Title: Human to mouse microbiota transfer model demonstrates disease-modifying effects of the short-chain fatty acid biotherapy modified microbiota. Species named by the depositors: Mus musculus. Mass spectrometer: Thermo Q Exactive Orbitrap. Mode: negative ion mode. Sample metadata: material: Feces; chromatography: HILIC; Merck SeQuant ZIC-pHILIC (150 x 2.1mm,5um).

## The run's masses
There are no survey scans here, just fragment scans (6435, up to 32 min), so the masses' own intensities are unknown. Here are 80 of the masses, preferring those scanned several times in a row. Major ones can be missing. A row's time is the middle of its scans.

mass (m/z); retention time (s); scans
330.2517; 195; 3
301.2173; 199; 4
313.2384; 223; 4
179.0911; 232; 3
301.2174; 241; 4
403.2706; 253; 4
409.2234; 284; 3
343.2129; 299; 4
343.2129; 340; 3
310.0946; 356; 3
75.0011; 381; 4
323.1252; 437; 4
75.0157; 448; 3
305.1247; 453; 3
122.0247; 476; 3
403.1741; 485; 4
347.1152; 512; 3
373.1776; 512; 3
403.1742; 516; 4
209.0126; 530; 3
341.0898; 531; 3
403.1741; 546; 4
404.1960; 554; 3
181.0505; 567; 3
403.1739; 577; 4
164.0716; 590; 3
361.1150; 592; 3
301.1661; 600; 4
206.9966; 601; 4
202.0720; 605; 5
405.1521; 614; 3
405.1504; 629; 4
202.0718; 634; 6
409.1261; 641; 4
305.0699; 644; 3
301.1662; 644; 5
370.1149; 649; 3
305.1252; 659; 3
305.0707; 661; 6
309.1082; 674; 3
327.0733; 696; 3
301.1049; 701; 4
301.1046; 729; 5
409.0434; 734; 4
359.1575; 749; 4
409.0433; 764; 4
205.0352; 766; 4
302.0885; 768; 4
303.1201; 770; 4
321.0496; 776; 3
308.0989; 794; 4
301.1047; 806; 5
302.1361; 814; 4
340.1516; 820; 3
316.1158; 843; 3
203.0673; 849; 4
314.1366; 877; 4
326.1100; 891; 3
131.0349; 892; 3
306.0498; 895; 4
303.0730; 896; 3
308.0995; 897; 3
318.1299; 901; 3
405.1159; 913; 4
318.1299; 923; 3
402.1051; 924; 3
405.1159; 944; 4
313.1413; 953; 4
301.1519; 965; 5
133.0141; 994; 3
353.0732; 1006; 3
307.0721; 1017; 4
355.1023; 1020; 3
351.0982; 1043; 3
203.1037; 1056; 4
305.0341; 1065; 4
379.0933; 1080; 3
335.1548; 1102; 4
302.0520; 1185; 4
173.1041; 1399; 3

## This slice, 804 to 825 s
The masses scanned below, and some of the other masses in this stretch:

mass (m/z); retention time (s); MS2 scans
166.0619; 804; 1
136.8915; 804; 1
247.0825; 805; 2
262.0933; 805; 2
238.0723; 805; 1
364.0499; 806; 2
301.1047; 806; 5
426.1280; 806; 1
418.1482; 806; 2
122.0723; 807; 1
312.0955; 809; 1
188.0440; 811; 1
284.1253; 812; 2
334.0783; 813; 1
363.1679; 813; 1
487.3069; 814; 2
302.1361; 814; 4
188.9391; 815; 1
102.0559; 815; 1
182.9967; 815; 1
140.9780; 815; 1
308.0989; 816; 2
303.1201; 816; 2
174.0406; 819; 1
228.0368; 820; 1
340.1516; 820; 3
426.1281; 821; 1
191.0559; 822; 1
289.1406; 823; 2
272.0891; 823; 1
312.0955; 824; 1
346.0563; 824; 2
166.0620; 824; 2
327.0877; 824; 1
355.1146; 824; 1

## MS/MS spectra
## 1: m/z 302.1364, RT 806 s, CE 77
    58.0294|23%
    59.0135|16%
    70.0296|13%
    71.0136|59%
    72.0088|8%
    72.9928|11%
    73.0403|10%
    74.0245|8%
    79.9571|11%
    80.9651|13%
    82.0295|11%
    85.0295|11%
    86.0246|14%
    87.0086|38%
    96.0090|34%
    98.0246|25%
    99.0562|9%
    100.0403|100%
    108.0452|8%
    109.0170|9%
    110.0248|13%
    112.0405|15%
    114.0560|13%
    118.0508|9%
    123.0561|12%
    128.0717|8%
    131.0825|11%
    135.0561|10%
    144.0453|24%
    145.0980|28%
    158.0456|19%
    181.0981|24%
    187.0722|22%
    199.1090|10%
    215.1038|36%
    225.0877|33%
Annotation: Tentative composition C12H20N3O6-.
Fragment ions:
- 58.0294: C2H4NO-
- 59.0135: C2H3O2-
- 70.0296: C3H4NO-
- 71.0136: C3H3O2-
- 72.0088: C2H2NO2-
- 72.9928: C2HO3-
- 73.0403: C2H5N2O-
- 74.0245: C2H4NO2-
- 82.0295: C4H4NO-
- 85.0295: C4H5O2-
- 86.0246: C3H4NO2-
- 87.0086: C3H3O3-
- 96.0090: C4H2NO2-
- 98.0246: C4H4NO2-
- 99.0562: C4H7N2O-
- 100.0403: C4H6NO2-
- 108.0452: C6H6NO-
- 110.0248: C5H4NO2-
- 112.0405: C5H6NO2-
- 114.0560: C5H8NO2-
- 118.0508: C4H8NO3-
- 123.0561: C6H7N2O-
- 128.0717: C6H10NO2-
- 131.0825: C5H11N2O2-
- 135.0561: C7H7N2O-
- 144.0453: C9H6NO-
- 145.0980: C6H13N2O2-
- 158.0456: C6H8NO4-
- 181.0981: C9H13N2O2-
- 187.0722: C7H11N2O4-
- 199.1090: C9H15N2O3-
- 215.1038: C9H15N2O4-
- 225.0877: C10H13N2O4-
Ranked candidates for C12H21N3O6 [M-H]-:
- Nicotianamine, NC(CCNC(CCN1CCC1C(=O)O)C(=O)O)C(=O)O, p=0.18
- not listed, p=0.82

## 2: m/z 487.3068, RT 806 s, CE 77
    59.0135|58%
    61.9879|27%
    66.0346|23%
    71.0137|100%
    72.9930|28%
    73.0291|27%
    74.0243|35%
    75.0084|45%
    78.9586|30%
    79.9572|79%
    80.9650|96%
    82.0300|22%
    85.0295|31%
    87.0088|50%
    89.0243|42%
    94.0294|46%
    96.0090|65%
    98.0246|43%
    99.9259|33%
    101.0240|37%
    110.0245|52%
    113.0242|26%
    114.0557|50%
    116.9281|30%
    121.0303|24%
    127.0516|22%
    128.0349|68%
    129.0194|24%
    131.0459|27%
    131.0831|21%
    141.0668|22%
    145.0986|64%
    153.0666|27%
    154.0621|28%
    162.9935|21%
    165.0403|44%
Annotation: By mass alone: 154.0621 C6H8N3O2-, 153.0666 C7H9N2O2-, 145.0986 C6H13N2O2-, 141.0668 C6H9N2O2-, 129.0194 C5H5O4-, 128.0349 C5H6NO3-, 127.0516 C5H7N2O2-, 114.0557 C5H8NO2-, 113.0242 C5H5O3-, 110.0245 C5H4NO2-, 101.0240 C4H5O3-, 98.0246 C4H4NO2-, 96.0090 C4H2NO2-, 94.0294 C5H4NO-, 89.0243 C3H5O3-, 87.0088 C3H3O3-, 85.0295 C4H5O2-, 82.0300 C4H4NO-, 75.0084 C2H3O3-, 74.0243 C2H4NO2-, 73.0291 C3H5O2-, 72.9930 C2HO3-, 71.0137 C3H3O2-, 66.0346 C4H4N-, 59.0135 C2H3O2-. Commonly read as 113.0242 (hexuronic acid or hexose fragment), 89.0243 (lactate), 74.0243 (glycinate), though other structures fit. No confident formula. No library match.

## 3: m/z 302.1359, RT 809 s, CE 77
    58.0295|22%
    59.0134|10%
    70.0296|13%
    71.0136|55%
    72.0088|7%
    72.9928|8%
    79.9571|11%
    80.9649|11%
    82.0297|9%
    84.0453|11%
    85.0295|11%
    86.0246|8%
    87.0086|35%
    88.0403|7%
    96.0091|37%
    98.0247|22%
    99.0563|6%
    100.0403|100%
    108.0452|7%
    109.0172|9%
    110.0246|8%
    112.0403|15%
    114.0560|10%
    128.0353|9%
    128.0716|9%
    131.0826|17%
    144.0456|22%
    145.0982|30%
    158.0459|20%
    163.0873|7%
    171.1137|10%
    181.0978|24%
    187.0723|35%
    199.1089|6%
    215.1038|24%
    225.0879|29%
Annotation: Tentative composition C12H20N3O6-.
Fragment ions:
- 58.0295: C2H4NO-
- 59.0134: C2H3O2-
- 70.0296: C3H4NO-
- 71.0136: C3H3O2-
- 72.0088: C2H2NO2-
- 72.9928: C2HO3-
- 82.0297: C4H4NO-
- 84.0453: C4H6NO-
- 85.0295: C4H5O2-
- 86.0246: C3H4NO2-
- 87.0086: C3H3O3-
- 88.0403: C3H6NO2-
- 96.0091: C4H2NO2-
- 98.0247: C4H4NO2-
- 99.0563: C4H7N2O-
- 100.0403: C4H6NO2-
- 108.0452: C6H6NO-
- 110.0246: C5H4NO2-
- 112.0403: C5H6NO2-
- 114.0560: C5H8NO2-
- 128.0353: C5H6NO3-
- 128.0716: C6H10NO2-
- 131.0826: C5H11N2O2-
- 144.0456: C9H6NO-
- 145.0982: C6H13N2O2-
- 158.0459: C6H8NO4-
- 163.0873: C9H11N2O-
- 171.1137: C8H15N2O2-
- 181.0978: C9H13N2O2-
- 187.0723: C7H11N2O4-
- 199.1089: C9H15N2O3-
- 215.1038: C9H15N2O4-
- 225.0879: C10H13N2O4-
Ranked candidates for C12H21N3O6 [M-H]-:
- Nicotianamine, NC(CCNC(CCN1CCC1C(=O)O)C(=O)O)C(=O)O, p=0.18
- not listed, p=0.82

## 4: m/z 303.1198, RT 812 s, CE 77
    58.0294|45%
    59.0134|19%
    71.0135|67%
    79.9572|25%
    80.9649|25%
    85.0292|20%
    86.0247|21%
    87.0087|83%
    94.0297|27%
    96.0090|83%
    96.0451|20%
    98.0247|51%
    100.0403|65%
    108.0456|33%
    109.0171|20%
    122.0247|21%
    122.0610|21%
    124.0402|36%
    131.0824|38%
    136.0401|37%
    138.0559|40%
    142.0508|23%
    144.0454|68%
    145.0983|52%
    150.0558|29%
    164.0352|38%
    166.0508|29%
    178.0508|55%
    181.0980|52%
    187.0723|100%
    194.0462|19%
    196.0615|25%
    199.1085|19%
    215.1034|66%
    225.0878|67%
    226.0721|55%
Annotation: Tentative composition C12H19N2O7-. The spectrum may be mixed.
Fragment ions:
- 58.0294: C2H4NO-
- 59.0134: C2H3O2-
- 71.0135: C3H3O2-
- 85.0292: C4H5O2-
- 86.0247: C3H4NO2-
- 87.0087: C3H3O3-
- 94.0297: C5H4NO-
- 96.0090: C4H2NO2-
- 96.0451: C5H6NO-
- 98.0247: C4H4NO2-
- 100.0403: C4H6NO2-
- 108.0456: C6H6NO-
- 109.0171: C5H3NO2-•
- 122.0247: C6H4NO2-
- 122.0610: C7H8NO-
- 124.0402: C6H6NO2-
- 131.0824: C5H11N2O2-
- 136.0401: C7H6NO2-
- 138.0559: C7H8NO2-
- 142.0508: C6H8NO3-
- 144.0454: C9H6NO-
- 145.0983: C6H13N2O2-
- 150.0558: C8H8NO2-
- 164.0352: C8H6NO3-
- 166.0508: C8H8NO3-
- 178.0508: C9H8NO3-
- 181.0980: C9H13N2O2-
- 187.0723: C7H11N2O4-
- 194.0462: C9H8NO4-
- 196.0615: C9H10NO4-
- 199.1085: C9H15N2O3-
- 215.1034: C9H15N2O4-
- 225.0878: C10H13N2O4-
- 226.0721: C10H12NO5-

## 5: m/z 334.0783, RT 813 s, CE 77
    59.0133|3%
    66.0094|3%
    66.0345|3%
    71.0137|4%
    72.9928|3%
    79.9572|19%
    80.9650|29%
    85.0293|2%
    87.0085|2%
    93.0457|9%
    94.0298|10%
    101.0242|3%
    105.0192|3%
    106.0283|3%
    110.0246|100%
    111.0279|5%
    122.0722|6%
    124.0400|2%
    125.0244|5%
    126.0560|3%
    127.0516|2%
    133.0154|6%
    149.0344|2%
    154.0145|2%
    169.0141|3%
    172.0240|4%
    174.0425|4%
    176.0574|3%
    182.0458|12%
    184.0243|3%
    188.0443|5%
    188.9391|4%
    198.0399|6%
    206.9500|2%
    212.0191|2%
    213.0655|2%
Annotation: Tentative composition C11H13N5NaO6-. This ion alone may not settle the call.
Fragment ions:
- 71.0137: C3H3O2-
- 93.0457: C5H5N2-
- 94.0298: C5H4NO-
- 110.0246: C5H4NO2-
- 122.0722: C6H8N3-
- 125.0244: C6H5O3-
- 172.0240: C5H3N5NaO-
- 182.0458: C8H8NO4-
- 188.0443: C7H7N3NaO2-

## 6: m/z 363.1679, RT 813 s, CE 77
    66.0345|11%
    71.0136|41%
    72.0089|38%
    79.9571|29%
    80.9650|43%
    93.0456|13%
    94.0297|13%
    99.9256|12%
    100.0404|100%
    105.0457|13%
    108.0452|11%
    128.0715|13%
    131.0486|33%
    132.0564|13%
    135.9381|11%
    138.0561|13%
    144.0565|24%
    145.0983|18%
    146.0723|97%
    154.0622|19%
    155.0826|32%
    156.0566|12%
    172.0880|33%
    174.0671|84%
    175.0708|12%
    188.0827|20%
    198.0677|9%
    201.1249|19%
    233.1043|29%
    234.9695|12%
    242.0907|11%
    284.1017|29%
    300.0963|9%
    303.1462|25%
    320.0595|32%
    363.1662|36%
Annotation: Neutral losses: C2H4O2 to 303.1462. By mass alone: 172.0880 C10H10N3-, 156.0566 C9H6N3-, 155.0826 C7H11N2O2-, 154.0622 C6H8N3O2-, 146.0723 C8H8N3-, 145.0983 C6H13N2O2-, 144.0565 C8H6N3-, 138.0561 C7H8NO2-, 132.0564 C7H6N3-, 128.0715 C6H10NO2-, 108.0452 C6H6NO-, 105.0457 C6H5N2-, 100.0404 C4H6NO2-, 94.0297 C5H4NO-, 93.0456 C5H5N2-, 72.0089 C2H2NO2-, 71.0136 C3H3O2-, 66.0345 C4H4N-. Candidate ion formulas, none certain: C17H23N4O5- 0.11. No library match.

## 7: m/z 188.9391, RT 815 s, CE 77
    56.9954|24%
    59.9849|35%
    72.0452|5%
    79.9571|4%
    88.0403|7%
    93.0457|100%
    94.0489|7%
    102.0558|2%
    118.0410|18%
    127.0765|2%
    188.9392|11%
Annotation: No confident formula. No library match.

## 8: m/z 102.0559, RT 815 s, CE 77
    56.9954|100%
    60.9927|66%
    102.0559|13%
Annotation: Ion C4H8NO2-, likely [M-H]- of C4H9NO2; structure open. Much of the strong signal is not assigned to this ion.

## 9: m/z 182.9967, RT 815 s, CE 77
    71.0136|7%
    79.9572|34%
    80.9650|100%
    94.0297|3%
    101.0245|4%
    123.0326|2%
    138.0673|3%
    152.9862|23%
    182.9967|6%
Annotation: C4H7O6S- fits the precursor's mass; [M-H]- of C4H8O6S. Structure not assigned.
Fragment ions:
- 71.0136: C3H3O2-
- 80.9650: HO3S-
- 152.9862: C3H5O5S-
- 182.9967: C4H7O6S- (precursor)

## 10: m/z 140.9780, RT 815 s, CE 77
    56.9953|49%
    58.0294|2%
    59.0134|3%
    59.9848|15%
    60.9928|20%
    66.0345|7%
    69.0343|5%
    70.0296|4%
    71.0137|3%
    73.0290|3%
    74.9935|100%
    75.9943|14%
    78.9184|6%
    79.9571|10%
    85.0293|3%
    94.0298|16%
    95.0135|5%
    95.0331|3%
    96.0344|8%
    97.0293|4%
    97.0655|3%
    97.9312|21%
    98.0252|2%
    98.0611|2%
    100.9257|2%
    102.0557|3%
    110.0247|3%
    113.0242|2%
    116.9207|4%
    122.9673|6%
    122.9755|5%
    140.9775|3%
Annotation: No confident formula. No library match.

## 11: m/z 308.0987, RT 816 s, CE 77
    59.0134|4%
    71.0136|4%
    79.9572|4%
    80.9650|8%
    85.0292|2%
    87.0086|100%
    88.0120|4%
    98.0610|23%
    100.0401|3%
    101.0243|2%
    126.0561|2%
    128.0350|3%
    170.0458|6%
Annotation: Level 2: N-acetylneuraminate | C11H19NO9 | [M-H]- | CC(=O)NC1C(O)CC(O)(C(=O)O)OC1C(O)C(O)CO Alternative with the same formula: Aceneuramic acid (CC(=O)NC(C(O)CC(=O)C(=O)O)C(O)C(O)C(O)CO). Class: Organic oxygen compounds / Organooxygen compounds.
Fragment ions:
- 59.0134: C2H3O2-
- 87.0086: C3H3O3-
- 98.0610: C5H8NO-
- 100.0401: C4H6NO2-
- 126.0561: C6H8NO2-
- 170.0458: C7H8NO4-

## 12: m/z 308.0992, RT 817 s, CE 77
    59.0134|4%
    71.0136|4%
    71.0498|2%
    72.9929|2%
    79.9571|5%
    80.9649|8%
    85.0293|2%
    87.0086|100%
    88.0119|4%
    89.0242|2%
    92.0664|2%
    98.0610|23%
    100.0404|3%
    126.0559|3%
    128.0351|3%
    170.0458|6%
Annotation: C11H19NO9, [M-H]-: N-acetylneuraminate or an isomer (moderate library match). OC1(C(=O)O)CC(O)C(NC(C)=O)C(C(O)C(O)CO)O1 The isomer Aceneuramic acid (CC(=O)NC(C(O)CC(=O)C(=O)O)C(O)C(O)C(O)CO) fits about as well. Class: Organooxygen compounds.
Fragment ions:
- 59.0134: C2H3O2-
- 71.0498: C4H7O-
- 87.0086: C3H3O3-
- 98.0610: C5H8NO-
- 100.0404: C4H6NO2-
- 126.0559: C6H8NO2-
- 170.0458: C7H8NO4-

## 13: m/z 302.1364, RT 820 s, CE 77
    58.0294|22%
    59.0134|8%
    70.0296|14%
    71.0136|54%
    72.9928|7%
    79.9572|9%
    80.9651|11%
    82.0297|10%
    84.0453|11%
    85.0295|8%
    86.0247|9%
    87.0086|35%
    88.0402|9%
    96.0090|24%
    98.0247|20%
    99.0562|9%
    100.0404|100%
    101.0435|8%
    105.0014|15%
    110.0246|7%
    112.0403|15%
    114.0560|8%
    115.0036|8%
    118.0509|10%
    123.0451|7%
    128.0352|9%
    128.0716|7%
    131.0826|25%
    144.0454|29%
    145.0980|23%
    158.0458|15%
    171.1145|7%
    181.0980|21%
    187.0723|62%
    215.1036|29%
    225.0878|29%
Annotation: Tentative composition C12H20N3O6-.
Fragment ions:
- 58.0294: C2H4NO-
- 59.0134: C2H3O2-
- 70.0296: C3H4NO-
- 71.0136: C3H3O2-
- 72.9928: C2HO3-
- 82.0297: C4H4NO-
- 84.0453: C4H6NO-
- 85.0295: C4H5O2-
- 86.0247: C3H4NO2-
- 87.0086: C3H3O3-
- 88.0402: C3H6NO2-
- 96.0090: C4H2NO2-
- 98.0247: C4H4NO2-
- 99.0562: C4H7N2O-
- 100.0404: C4H6NO2-
- 110.0246: C5H4NO2-
- 112.0403: C5H6NO2-
- 114.0560: C5H8NO2-
- 115.0036: C4H3O4-
- 118.0509: C4H8NO3-
- 123.0451: C7H7O2-
- 128.0352: C5H6NO3-
- 128.0716: C6H10NO2-
- 131.0826: C5H11N2O2-
- 144.0454: C9H6NO-
- 145.0980: C6H13N2O2-
- 158.0458: C6H8NO4-
- 171.1145: C8H15N2O2-
- 181.0980: C9H13N2O2-
- 187.0723: C7H11N2O4-
- 215.1036: C9H15N2O4-
- 225.0878: C10H13N2O4-
Ranked candidates for C12H21N3O6 [M-H]-:
- Nicotianamine, NC(CCNC(CCN1CCC1C(=O)O)C(=O)O)C(=O)O, p=0.18
- not listed, p=0.82

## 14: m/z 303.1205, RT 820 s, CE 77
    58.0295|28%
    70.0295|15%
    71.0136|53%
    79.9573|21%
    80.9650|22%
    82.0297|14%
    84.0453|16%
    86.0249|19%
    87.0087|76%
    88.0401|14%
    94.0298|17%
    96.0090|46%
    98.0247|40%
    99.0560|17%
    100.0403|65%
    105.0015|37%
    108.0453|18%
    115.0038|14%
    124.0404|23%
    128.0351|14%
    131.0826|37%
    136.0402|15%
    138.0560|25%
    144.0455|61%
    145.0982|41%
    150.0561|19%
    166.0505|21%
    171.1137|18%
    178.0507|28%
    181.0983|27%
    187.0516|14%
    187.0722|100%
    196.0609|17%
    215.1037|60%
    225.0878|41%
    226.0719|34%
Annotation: Tentative composition C12H19N2O7-. The spectrum may be mixed.
Fragment ions:
- 58.0295: C2H4NO-
- 70.0295: C3H4NO-
- 71.0136: C3H3O2-
- 82.0297: C4H4NO-
- 84.0453: C4H6NO-
- 86.0249: C3H4NO2-
- 87.0087: C3H3O3-
- 88.0401: C3H6NO2-
- 94.0298: C5H4NO-
- 96.0090: C4H2NO2-
- 98.0247: C4H4NO2-
- 99.0560: C4H7N2O-
- 100.0403: C4H6NO2-
- 108.0453: C6H6NO-
- 115.0038: C4H3O4-
- 124.0404: C6H6NO2-
- 128.0351: C5H6NO3-
- 131.0826: C5H11N2O2-
- 136.0402: C7H6NO2-
- 138.0560: C7H8NO2-
- 144.0455: C9H6NO-
- 145.0982: C6H13N2O2-
- 150.0561: C8H8NO2-
- 166.0505: C8H8NO3-
- 171.1137: C8H15N2O2-
- 178.0507: C9H8NO3-
- 181.0983: C9H13N2O2-
- 187.0516: C10H7N2O2-
- 187.0722: C7H11N2O4-
- 196.0609: C9H10NO4-
- 215.1037: C9H15N2O4-
- 225.0878: C10H13N2O4-
- 226.0719: C10H12NO5-

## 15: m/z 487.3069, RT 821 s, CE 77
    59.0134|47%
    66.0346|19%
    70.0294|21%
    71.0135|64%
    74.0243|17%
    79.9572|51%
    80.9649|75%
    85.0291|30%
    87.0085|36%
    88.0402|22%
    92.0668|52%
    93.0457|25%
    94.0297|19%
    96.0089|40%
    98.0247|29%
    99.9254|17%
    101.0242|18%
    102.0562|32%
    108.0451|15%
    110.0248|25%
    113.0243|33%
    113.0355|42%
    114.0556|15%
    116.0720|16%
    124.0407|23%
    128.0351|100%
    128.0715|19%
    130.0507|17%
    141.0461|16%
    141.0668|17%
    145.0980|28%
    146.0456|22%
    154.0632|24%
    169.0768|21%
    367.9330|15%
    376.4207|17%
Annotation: By mass alone: 145.0980 C6H13N2O2-, 141.0668 C6H9N2O2-, 141.0461 C9H5N2-, 130.0507 C5H8NO3-, 128.0715 C6H10NO2-, 128.0351 C5H6NO3-, 124.0407 C6H6NO2-, 116.0720 C5H10NO2-, 114.0556 C5H8NO2-, 113.0355 C4H5N2O2-, 113.0243 C5H5O3-, 110.0248 C5H4NO2-, 108.0451 C6H6NO-, 102.0562 C4H8NO2-, 101.0242 C4H5O3-, 98.0247 C4H4NO2-, 96.0089 C4H2NO2-, 94.0297 C5H4NO-, 93.0457 C5H5N2-, 88.0402 C3H6NO2-, 87.0085 C3H3O3-, 85.0291 C4H5O2-, 74.0243 C2H4NO2-, 71.0135 C3H3O2-, 70.0294 C3H4NO-, 66.0346 C4H4N-, 59.0134 C2H3O2-. Commonly read as 113.0243 (hexuronic acid or hexose fragment), 74.0243 (glycinate), though other structures fit. No confident formula. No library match.

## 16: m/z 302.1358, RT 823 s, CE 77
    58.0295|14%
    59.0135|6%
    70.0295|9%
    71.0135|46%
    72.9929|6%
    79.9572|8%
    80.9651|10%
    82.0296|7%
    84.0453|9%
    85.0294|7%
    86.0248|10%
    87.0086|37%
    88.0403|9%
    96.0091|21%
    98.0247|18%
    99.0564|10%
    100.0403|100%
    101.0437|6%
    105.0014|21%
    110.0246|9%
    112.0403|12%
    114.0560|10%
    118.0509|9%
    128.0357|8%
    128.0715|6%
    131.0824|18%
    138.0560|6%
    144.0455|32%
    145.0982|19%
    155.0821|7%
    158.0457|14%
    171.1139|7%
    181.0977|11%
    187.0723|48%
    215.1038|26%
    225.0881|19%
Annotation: Tentative composition C12H20N3O6-.
Fragment ions:
- 58.0295: C2H4NO-
- 59.0135: C2H3O2-
- 70.0295: C3H4NO-
- 71.0135: C3H3O2-
- 72.9929: C2HO3-
- 82.0296: C4H4NO-
- 84.0453: C4H6NO-
- 85.0294: C4H5O2-
- 86.0248: C3H4NO2-
- 87.0086: C3H3O3-
- 88.0403: C3H6NO2-
- 96.0091: C4H2NO2-
- 98.0247: C4H4NO2-
- 99.0564: C4H7N2O-
- 100.0403: C4H6NO2-
- 110.0246: C5H4NO2-
- 112.0403: C5H6NO2-
- 114.0560: C5H8NO2-
- 118.0509: C4H8NO3-
- 128.0357: C5H6NO3-
- 128.0715: C6H10NO2-
- 131.0824: C5H11N2O2-
- 138.0560: C7H8NO2-
- 144.0455: C9H6NO-
- 145.0982: C6H13N2O2-
- 155.0821: C7H11N2O2-
- 158.0457: C6H8NO4-
- 171.1139: C8H15N2O2-
- 181.0977: C9H13N2O2-
- 187.0723: C7H11N2O4-
- 215.1038: C9H15N2O4-
- 225.0881: C10H13N2O4-
Ranked candidates for C12H21N3O6 [M-H]-:
- Nicotianamine, NC(CCNC(CCN1CCC1C(=O)O)C(=O)O)C(=O)O, p=0.18
- not listed, p=0.82

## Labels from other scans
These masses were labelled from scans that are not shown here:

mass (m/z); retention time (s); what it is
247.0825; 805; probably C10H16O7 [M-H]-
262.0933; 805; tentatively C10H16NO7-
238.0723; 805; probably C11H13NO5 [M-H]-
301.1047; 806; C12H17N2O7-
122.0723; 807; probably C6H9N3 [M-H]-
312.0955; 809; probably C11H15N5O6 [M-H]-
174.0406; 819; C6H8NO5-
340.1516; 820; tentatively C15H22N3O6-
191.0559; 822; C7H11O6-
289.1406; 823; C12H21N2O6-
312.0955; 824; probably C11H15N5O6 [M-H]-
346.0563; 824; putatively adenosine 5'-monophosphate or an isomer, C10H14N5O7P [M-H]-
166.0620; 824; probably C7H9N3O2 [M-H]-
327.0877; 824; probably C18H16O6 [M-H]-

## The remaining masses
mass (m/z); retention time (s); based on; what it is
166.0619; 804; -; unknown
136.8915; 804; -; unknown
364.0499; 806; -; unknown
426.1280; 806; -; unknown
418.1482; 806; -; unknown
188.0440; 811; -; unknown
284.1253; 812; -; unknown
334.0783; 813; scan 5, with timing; probably [M+Na-2H]- of the molecule that gives 312.0955 (C11H15N5O6)
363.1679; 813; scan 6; unknown
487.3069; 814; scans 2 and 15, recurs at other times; unknown (perhaps background, or a peak's tail)
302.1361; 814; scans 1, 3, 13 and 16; tentatively C12H20N3O6-
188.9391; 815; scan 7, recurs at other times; unknown (perhaps background, or a peak's tail)
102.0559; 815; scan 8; probably C4H9NO2 [M-H]- (the spectrum may be mixed)
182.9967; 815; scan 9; probably C4H8O6S [M-H]-
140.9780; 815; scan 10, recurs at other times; unknown (perhaps background, or a peak's tail)
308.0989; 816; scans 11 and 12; putatively N-acetylneuraminate or an isomer, C11H19NO9 [M-H]-
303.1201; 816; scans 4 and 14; tentatively C12H19N2O7- (the spectrum may be mixed)
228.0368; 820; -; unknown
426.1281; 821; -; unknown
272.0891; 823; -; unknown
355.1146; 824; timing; probably [2M+Na-2H]- of the molecule that gives 166.0620 (C7H9N3O2)

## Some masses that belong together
- At 809 s, 2 masses probably come from one molecule, C11H15N5O6: 312.0955 [M-H]- and 334.0783 [M+Na-2H]-.
- At 824 s, 2 masses probably come from one molecule, C7H9N3O2: 166.0620 [M-H]- and 355.1146 [2M+Na-2H]-.